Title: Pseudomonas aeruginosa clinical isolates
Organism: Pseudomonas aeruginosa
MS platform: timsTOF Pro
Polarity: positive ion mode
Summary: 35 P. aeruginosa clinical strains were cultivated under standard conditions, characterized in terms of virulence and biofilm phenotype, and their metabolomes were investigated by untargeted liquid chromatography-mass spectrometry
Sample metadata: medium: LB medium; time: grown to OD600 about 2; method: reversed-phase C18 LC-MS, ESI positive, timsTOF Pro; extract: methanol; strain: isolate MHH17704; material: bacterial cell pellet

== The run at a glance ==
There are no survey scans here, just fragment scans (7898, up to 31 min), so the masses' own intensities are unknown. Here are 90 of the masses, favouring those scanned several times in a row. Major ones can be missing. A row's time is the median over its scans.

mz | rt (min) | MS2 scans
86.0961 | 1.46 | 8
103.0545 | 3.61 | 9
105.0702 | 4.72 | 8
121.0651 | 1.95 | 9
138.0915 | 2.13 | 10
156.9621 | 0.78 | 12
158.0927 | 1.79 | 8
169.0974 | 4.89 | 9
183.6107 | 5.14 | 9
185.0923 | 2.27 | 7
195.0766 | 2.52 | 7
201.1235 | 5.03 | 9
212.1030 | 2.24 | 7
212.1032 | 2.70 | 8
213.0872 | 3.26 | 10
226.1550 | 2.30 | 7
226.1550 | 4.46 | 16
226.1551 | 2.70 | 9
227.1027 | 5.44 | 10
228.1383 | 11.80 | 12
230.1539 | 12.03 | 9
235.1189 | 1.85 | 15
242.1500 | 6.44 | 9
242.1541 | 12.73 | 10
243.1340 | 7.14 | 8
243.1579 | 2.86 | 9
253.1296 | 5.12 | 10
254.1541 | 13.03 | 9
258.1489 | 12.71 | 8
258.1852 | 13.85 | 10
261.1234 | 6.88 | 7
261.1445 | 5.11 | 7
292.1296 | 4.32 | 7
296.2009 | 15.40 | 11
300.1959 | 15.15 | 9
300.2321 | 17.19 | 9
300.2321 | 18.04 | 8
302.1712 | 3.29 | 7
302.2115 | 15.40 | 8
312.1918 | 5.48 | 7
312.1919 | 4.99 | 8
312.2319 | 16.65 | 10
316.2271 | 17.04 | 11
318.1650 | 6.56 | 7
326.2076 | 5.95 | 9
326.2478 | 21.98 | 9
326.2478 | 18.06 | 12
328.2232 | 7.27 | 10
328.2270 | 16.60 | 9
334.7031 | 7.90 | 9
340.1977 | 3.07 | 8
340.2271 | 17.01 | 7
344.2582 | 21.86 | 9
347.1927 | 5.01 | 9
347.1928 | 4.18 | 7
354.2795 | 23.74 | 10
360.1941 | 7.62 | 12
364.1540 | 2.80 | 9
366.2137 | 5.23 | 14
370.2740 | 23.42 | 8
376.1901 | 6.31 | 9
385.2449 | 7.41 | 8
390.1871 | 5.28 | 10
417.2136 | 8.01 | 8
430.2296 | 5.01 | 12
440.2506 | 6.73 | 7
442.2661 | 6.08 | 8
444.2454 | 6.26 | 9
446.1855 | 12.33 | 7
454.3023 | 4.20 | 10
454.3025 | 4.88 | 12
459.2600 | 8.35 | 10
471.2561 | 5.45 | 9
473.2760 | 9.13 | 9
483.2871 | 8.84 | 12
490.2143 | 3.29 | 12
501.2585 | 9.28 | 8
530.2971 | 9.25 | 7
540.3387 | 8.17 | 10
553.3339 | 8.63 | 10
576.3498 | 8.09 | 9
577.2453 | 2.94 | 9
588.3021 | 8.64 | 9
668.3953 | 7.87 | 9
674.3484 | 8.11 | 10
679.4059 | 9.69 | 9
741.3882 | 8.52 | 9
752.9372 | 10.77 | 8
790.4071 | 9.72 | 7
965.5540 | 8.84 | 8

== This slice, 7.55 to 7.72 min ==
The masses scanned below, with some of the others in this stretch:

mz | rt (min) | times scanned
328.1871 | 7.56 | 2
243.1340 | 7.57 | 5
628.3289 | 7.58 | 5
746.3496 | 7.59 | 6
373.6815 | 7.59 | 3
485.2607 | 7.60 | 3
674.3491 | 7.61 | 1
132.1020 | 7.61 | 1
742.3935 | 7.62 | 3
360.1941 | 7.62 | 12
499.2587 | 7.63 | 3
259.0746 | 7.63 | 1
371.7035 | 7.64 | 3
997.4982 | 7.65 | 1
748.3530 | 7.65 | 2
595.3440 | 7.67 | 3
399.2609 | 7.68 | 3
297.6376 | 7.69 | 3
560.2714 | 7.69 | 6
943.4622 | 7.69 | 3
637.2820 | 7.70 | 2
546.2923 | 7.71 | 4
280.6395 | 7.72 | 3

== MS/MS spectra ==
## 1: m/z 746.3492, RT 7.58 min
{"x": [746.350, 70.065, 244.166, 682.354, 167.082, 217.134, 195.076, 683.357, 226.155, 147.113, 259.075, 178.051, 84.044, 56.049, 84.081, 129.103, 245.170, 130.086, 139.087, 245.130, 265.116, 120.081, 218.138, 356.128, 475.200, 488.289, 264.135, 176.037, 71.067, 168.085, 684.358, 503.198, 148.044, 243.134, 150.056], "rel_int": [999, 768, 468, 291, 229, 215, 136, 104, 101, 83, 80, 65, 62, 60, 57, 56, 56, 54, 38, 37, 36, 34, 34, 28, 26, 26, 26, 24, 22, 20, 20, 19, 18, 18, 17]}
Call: Tentative formulas, best first: C37H52N3O13+, score 0.16. Fragments with one fitting formula: 167.082 C8H11N2O2+, 147.113 C6H15N2O2+, 129.103 C6H13N2O+, 84.081 C5H10N+, 84.044 C4H6NO+, 70.065 C4H8N+, 56.049 C3H6N+.

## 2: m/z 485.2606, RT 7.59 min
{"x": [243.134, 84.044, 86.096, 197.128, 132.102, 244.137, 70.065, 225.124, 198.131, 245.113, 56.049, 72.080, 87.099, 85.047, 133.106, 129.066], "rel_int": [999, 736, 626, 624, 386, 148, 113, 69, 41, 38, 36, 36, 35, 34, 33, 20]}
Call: Best ion formula, uncertain: C22H37N4O8+. Class: Carboxylic acids and derivatives.
Fragment ions:
  m/z 70.065 C4H8N+
  m/z 84.044 C4H6NO+
  m/z 86.096 C5H12N+
  m/z 132.102 C6H14NO2+
  m/z 197.128 C10H17N2O2+
  m/z 225.124 C11H17N2O3+
  m/z 243.134 C11H19N2O4+

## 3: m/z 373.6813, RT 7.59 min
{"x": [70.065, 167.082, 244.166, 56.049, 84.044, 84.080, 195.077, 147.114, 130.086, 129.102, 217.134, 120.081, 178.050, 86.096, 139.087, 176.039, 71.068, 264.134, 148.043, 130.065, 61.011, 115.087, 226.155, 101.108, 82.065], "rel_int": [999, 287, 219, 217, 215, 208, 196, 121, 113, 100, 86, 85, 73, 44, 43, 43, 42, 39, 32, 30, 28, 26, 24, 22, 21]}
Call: Fragments with one fitting formula: 167.082 C8H11N2O2+, 130.086 C6H12NO2+, 129.102 C6H13N2O+, 120.081 C8H10N+, 84.080 C5H10N+, 70.065 C4H8N+, 56.049 C3H6N+.

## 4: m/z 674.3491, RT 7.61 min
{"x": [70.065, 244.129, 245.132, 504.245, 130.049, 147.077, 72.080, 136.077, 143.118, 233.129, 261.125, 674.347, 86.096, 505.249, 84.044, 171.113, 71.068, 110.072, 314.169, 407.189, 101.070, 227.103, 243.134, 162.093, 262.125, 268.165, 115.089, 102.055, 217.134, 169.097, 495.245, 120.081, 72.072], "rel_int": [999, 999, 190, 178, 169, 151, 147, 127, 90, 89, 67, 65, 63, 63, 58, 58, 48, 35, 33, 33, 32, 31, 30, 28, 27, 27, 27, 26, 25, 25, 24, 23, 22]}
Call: C30H49N7NaO9+; most likely C30H49N7O9 as [M+Na]+. No structure assigned. Another ion of the same compound would help confirm this.
Fragment ions:
  m/z 70.065 C4H8N+
  m/z 72.080 C4H10N+
  m/z 84.044 C4H6NO+
  m/z 86.096 C5H12N+
  m/z 130.049 C5H8NO3+
  m/z 143.118 C7H15N2O+
  m/z 147.077 C5H11N2O3+
  m/z 171.113 C8H15N2O2+
  m/z 233.129 C13H17N2O2+
  m/z 261.125 C17H18NaO+
  m/z 674.347 precursor

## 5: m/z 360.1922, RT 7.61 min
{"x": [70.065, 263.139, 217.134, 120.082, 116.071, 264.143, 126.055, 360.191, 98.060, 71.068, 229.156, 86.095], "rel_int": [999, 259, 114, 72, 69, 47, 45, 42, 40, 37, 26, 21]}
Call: Likely Pro-Pro-Phe, O=C(O)C(Cc1ccccc1)NC(=O)C1CCCN1C(=O)C1CCCN1 or a close isomer (C19H25N3O4, [M+H]+). Class: Polypeptides.
Fragment ions:
  m/z 70.065 C4H8N+
  m/z 116.071 C5H10NO2+
  m/z 120.082 C8H10N+
  m/z 126.055 C6H8NO2+
  m/z 217.134 C13H17N2O+
  m/z 263.139 C14H19N2O3+
  m/z 360.191 precursor

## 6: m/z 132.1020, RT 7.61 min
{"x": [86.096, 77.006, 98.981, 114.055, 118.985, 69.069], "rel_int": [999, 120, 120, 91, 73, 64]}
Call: [M+H]+ of C6H13NO2; a weak lead is Norleucine, CCCCC(N)C(=O)O or something close to it. Class: Carboxylic acids and derivatives.
Fragment ions:
  m/z 86.096 C5H12N+

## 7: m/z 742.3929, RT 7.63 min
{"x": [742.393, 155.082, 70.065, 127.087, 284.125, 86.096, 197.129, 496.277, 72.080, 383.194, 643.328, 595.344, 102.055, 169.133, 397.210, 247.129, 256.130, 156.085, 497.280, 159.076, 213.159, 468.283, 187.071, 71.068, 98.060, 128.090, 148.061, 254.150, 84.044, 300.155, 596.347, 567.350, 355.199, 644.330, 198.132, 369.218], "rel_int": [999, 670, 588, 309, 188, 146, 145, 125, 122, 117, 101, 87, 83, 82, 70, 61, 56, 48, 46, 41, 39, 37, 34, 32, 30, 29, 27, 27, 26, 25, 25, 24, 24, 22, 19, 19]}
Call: Fragments with one fitting formula: 155.082 C7H11N2O2+, 127.087 C6H11N2O+, 102.055 C4H8NO2+, 86.096 C5H12N+, 72.080 C4H10N+, 70.065 C4H8N+.

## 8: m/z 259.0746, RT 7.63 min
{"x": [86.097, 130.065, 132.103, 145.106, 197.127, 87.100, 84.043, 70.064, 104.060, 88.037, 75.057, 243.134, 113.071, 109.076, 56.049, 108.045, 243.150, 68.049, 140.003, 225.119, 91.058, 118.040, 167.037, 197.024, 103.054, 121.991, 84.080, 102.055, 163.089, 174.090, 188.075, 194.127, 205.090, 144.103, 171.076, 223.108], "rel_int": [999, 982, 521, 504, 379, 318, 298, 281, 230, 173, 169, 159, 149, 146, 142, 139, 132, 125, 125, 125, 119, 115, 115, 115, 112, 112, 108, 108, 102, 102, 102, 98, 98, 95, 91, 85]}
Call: Tentative formulas, best first: C10H15N2O4S+, score 0.25. Fragments with one fitting formula: 132.103 C6H14NO2+, 130.065 C9H8N+, 118.040 C6H4N3+, 113.071 C5H9N2O+, 109.076 C6H9N2+, 108.045 C6H6NO+, 103.054 C8H7+, 102.055 C4H8NO2+, 86.097 C5H12N+, 68.049 C4H6N+.

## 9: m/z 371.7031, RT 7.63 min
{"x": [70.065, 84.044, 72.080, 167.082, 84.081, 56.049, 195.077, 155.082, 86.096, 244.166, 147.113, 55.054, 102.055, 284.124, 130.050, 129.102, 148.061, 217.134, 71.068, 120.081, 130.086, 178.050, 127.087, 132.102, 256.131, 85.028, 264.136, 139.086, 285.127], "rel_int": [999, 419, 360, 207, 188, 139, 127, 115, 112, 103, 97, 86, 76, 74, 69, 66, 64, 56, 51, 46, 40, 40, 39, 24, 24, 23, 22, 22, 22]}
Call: Fragments with one fitting formula: 167.082 C8H11N2O2+, 155.082 C7H11N2O2+, 148.061 C5H10NO4+, 147.113 C6H15N2O2+, 130.050 C5H8NO3+, 129.102 C6H13N2O+, 102.055 C4H8NO2+, 84.081 C5H10N+, 84.044 C4H6NO+, 70.065 C4H8N+, 56.049 C3H6N+, 55.054 C4H7+.

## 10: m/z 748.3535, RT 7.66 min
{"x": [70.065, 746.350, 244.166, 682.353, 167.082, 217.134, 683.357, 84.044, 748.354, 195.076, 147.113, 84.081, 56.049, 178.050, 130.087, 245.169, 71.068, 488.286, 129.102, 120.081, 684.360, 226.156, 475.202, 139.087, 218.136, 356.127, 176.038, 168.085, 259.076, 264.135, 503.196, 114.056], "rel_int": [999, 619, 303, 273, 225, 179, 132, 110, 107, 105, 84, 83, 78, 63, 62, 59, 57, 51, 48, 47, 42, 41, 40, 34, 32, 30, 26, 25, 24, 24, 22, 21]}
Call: Fragments with one fitting formula: 167.082 C8H11N2O2+, 147.113 C6H15N2O2+, 84.081 C5H10N+, 84.044 C4H6NO+, 70.065 C4H8N+, 56.049 C3H6N+.

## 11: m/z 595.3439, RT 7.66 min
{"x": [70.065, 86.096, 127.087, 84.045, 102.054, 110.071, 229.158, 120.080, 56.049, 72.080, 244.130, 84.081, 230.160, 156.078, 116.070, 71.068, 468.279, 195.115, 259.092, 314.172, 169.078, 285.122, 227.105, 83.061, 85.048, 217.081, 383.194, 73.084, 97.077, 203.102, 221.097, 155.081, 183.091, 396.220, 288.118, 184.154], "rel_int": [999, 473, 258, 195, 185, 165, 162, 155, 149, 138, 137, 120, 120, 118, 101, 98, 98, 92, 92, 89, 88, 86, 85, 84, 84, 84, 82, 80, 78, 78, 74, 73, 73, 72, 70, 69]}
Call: Fragments with one fitting formula: 127.087 C6H11N2O+, 110.071 C5H8N3+, 97.077 C5H9N2+, 86.096 C5H12N+, 84.081 C5H10N+, 84.045 C4H6NO+, 83.061 C4H7N2+, 70.065 C4H8N+, 56.049 C3H6N+.

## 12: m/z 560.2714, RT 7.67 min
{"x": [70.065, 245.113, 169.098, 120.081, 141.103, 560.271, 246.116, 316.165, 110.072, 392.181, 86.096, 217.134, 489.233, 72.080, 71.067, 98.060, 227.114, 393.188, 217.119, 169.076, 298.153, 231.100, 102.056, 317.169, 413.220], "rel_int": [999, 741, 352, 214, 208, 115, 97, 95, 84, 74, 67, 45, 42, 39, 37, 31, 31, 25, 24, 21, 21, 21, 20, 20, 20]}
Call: Likely CC(N)C(=O)N1CCCC1C(=O)NC(Cc1ccccc1)C(=O)N1CCCC1C(=O)NC(CCC(=O)O)C(=O)O or a close isomer (C27H37N5O8, [M+H]+). Class: Polypeptides.
Fragment ions:
  m/z 70.065 C4H8N+
  m/z 86.096 C5H12N+
  m/z 110.072 C5H8N3+
  m/z 120.081 C8H10N+
  m/z 141.103 C7H13N2O+
  m/z 169.098 C8H13N2O2+
  m/z 217.134 C13H17N2O+
  m/z 245.113 C10H17N2O5+
  m/z 316.165 C17H22N3O3+
  m/z 392.181 C19H26N3O6+
  m/z 489.233 C24H33N4O7+
  m/z 560.271 precursor

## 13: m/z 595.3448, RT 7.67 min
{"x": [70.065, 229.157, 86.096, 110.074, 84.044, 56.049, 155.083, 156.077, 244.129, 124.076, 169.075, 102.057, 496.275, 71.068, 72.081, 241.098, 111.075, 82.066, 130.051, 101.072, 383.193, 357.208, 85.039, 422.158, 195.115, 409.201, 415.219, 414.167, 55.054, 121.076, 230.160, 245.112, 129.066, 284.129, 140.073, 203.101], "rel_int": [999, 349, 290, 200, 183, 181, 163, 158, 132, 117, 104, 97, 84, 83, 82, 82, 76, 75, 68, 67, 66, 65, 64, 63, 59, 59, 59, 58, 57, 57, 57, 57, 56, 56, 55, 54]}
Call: Fragments with one fitting formula: 156.077 C6H10N3O2+, 130.051 C5H8NO3+, 129.066 C5H9N2O2+, 124.076 C7H10NO+, 121.076 C7H9N2+, 82.066 C5H8N+, 72.081 C4H10N+, 70.065 C4H8N+, 55.054 C4H7+.

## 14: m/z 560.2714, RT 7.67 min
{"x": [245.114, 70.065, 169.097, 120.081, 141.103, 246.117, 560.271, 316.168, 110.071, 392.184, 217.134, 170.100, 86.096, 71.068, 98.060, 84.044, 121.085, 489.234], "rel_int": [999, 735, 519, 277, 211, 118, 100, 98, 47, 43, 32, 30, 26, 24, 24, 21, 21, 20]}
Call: Likely CC(N)C(=O)N1CCCC1C(=O)NC(Cc1ccccc1)C(=O)N1CCCC1C(=O)NC(CCC(=O)O)C(=O)O or a close isomer (C27H37N5O8, [M+H]+). Class: Polypeptides.
Fragment ions:
  m/z 70.065 C4H8N+
  m/z 110.071 C5H8N3+
  m/z 120.081 C8H10N+
  m/z 141.103 C7H13N2O+
  m/z 169.097 C8H13N2O2+
  m/z 245.114 C10H17N2O5+
  m/z 560.271 precursor

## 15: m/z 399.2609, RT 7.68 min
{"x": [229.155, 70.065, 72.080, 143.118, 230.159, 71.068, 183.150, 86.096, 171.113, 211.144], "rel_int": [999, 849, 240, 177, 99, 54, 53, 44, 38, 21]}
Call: [M+H]+ of C19H34N4O5; a weak lead is CCC(C)C(NC(=O)C1CCCN1C(=O)C(NC(=O)C(C)N)C(C)C)C(=O)O or something close to it.
Ranked candidates for C19H34N4O5 [M+H]+:
  CCC(C)C(NC(=O)C1CCCN1C(=O)C(NC(=O)C(C)N)C(C)C)C(=O)O: 36%
  CC(C)CC(NC(=O)C1CCCN1C(=O)C(NC(=O)C(C)N)C(C)C)C(=O)O (in silico): 3%
  none of these: 61%
Fragment ions:
  m/z 70.065 C4H8N+
  m/z 72.080 C4H10N+
  m/z 86.096 C5H12N+
  m/z 143.118 C7H15N2O+
  m/z 183.150 C10H19N2O+
  m/z 229.155 C11H21N2O3+

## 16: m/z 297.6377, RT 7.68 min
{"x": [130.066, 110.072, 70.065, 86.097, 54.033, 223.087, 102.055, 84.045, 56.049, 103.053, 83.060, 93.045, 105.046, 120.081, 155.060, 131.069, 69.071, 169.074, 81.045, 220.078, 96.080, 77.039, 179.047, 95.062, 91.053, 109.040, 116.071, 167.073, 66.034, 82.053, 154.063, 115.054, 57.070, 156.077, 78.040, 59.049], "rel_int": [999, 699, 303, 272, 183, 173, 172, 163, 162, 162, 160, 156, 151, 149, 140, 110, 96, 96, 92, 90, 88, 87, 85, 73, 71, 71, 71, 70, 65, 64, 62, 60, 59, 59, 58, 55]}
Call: Fragments with one fitting formula: 93.045 C5H5N2+, 86.097 C5H12N+, 84.045 C4H6NO+, 83.060 C4H7N2+, 81.045 C4H5N2+, 77.039 C6H5+, 70.065 C4H8N+, 69.071 C5H9+, 66.034 C4H4N+, 59.049 C3H7O+, 57.070 C4H9+, 56.049 C3H6N+.

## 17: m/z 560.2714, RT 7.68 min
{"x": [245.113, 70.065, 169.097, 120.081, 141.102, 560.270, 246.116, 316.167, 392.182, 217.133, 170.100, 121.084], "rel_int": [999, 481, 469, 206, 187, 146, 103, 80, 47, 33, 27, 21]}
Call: Likely CC(N)C(=O)N1CCCC1C(=O)NC(Cc1ccccc1)C(=O)N1CCCC1C(=O)NC(CCC(=O)O)C(=O)O or a close isomer (C27H37N5O8, [M+H]+). Class: Polypeptides.
Fragment ions:
  m/z 70.065 C4H8N+
  m/z 120.081 C8H10N+
  m/z 141.102 C7H13N2O+
  m/z 169.097 C8H13N2O2+
  m/z 245.113 C10H17N2O5+
  m/z 316.167 C17H22N3O3+
  m/z 392.182 C19H26N3O6+
  m/z 560.270 precursor

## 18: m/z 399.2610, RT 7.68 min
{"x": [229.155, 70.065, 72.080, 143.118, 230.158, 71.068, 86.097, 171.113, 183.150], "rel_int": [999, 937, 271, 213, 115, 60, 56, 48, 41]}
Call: [M+H]+ of C19H34N4O5; a weak lead is CCC(C)C(NC(=O)C1CCCN1C(=O)C(NC(=O)C(C)N)C(C)C)C(=O)O or something close to it.
Ranked candidates for C19H34N4O5 [M+H]+:
  CCC(C)C(NC(=O)C1CCCN1C(=O)C(NC(=O)C(C)N)C(C)C)C(=O)O: 36%
  CC(C)CC(NC(=O)C1CCCN1C(=O)C(NC(=O)C(C)N)C(C)C)C(=O)O (in silico): 3%
  none of these: 61%
Fragment ions:
  m/z 70.065 C4H8N+
  m/z 72.080 C4H10N+
  m/z 86.097 C5H12N+
  m/z 143.118 C7H15N2O+
  m/z 171.113 C8H15N2O2+
  m/z 183.150 C10H19N2O+
  m/z 229.155 C11H21N2O3+

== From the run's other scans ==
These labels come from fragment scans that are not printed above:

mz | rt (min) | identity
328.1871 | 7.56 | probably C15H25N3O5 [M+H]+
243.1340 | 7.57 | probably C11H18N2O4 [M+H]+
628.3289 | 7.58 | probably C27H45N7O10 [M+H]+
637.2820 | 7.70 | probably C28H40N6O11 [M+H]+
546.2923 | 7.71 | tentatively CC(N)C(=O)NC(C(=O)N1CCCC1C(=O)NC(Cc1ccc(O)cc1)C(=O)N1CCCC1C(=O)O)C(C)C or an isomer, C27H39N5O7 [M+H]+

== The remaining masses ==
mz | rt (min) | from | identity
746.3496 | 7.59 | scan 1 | no label
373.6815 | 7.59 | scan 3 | no label
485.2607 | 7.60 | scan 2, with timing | probably [2M+H]+ of the molecule that gives 243.1340 (C11H18N2O4)
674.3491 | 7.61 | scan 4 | probably C30H49N7O9 [M+Na]+
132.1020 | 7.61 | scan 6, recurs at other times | tentatively Norleucine or an isomer, C6H13NO2 [M+H]+ (perhaps background, or a peak's tail)
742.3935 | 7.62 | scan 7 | no label
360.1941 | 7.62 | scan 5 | likely Pro-Pro-Phe or an isomer, C19H25N3O4 [M+H]+
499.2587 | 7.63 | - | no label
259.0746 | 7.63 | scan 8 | no label
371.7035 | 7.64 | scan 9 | no label
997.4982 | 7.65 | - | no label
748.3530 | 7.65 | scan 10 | no label
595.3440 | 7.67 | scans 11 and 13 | no label
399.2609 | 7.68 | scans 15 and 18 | tentatively CCC(C)C(NC(=O)C1CCCN1C(=O)C(NC(=O)C(C)N)C(C)C)C(=O)O or an isomer, C19H34N4O5 [M+H]+
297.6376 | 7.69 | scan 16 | no label
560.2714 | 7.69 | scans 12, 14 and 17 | likely CC(N)C(=O)N1CCCC1C(=O)NC(Cc1ccccc1)C(=O)N1CCCC1C(=O)NC(CCC(=O)O)C(=O)O or an isomer, C27H37N5O8 [M+H]+
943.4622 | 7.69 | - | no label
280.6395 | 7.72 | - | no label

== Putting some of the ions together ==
- At 7.57 min, 2 masses probably come from one molecule, C11H18N2O4: 243.1340 [M+H]+ and 485.2607 [2M+H]+.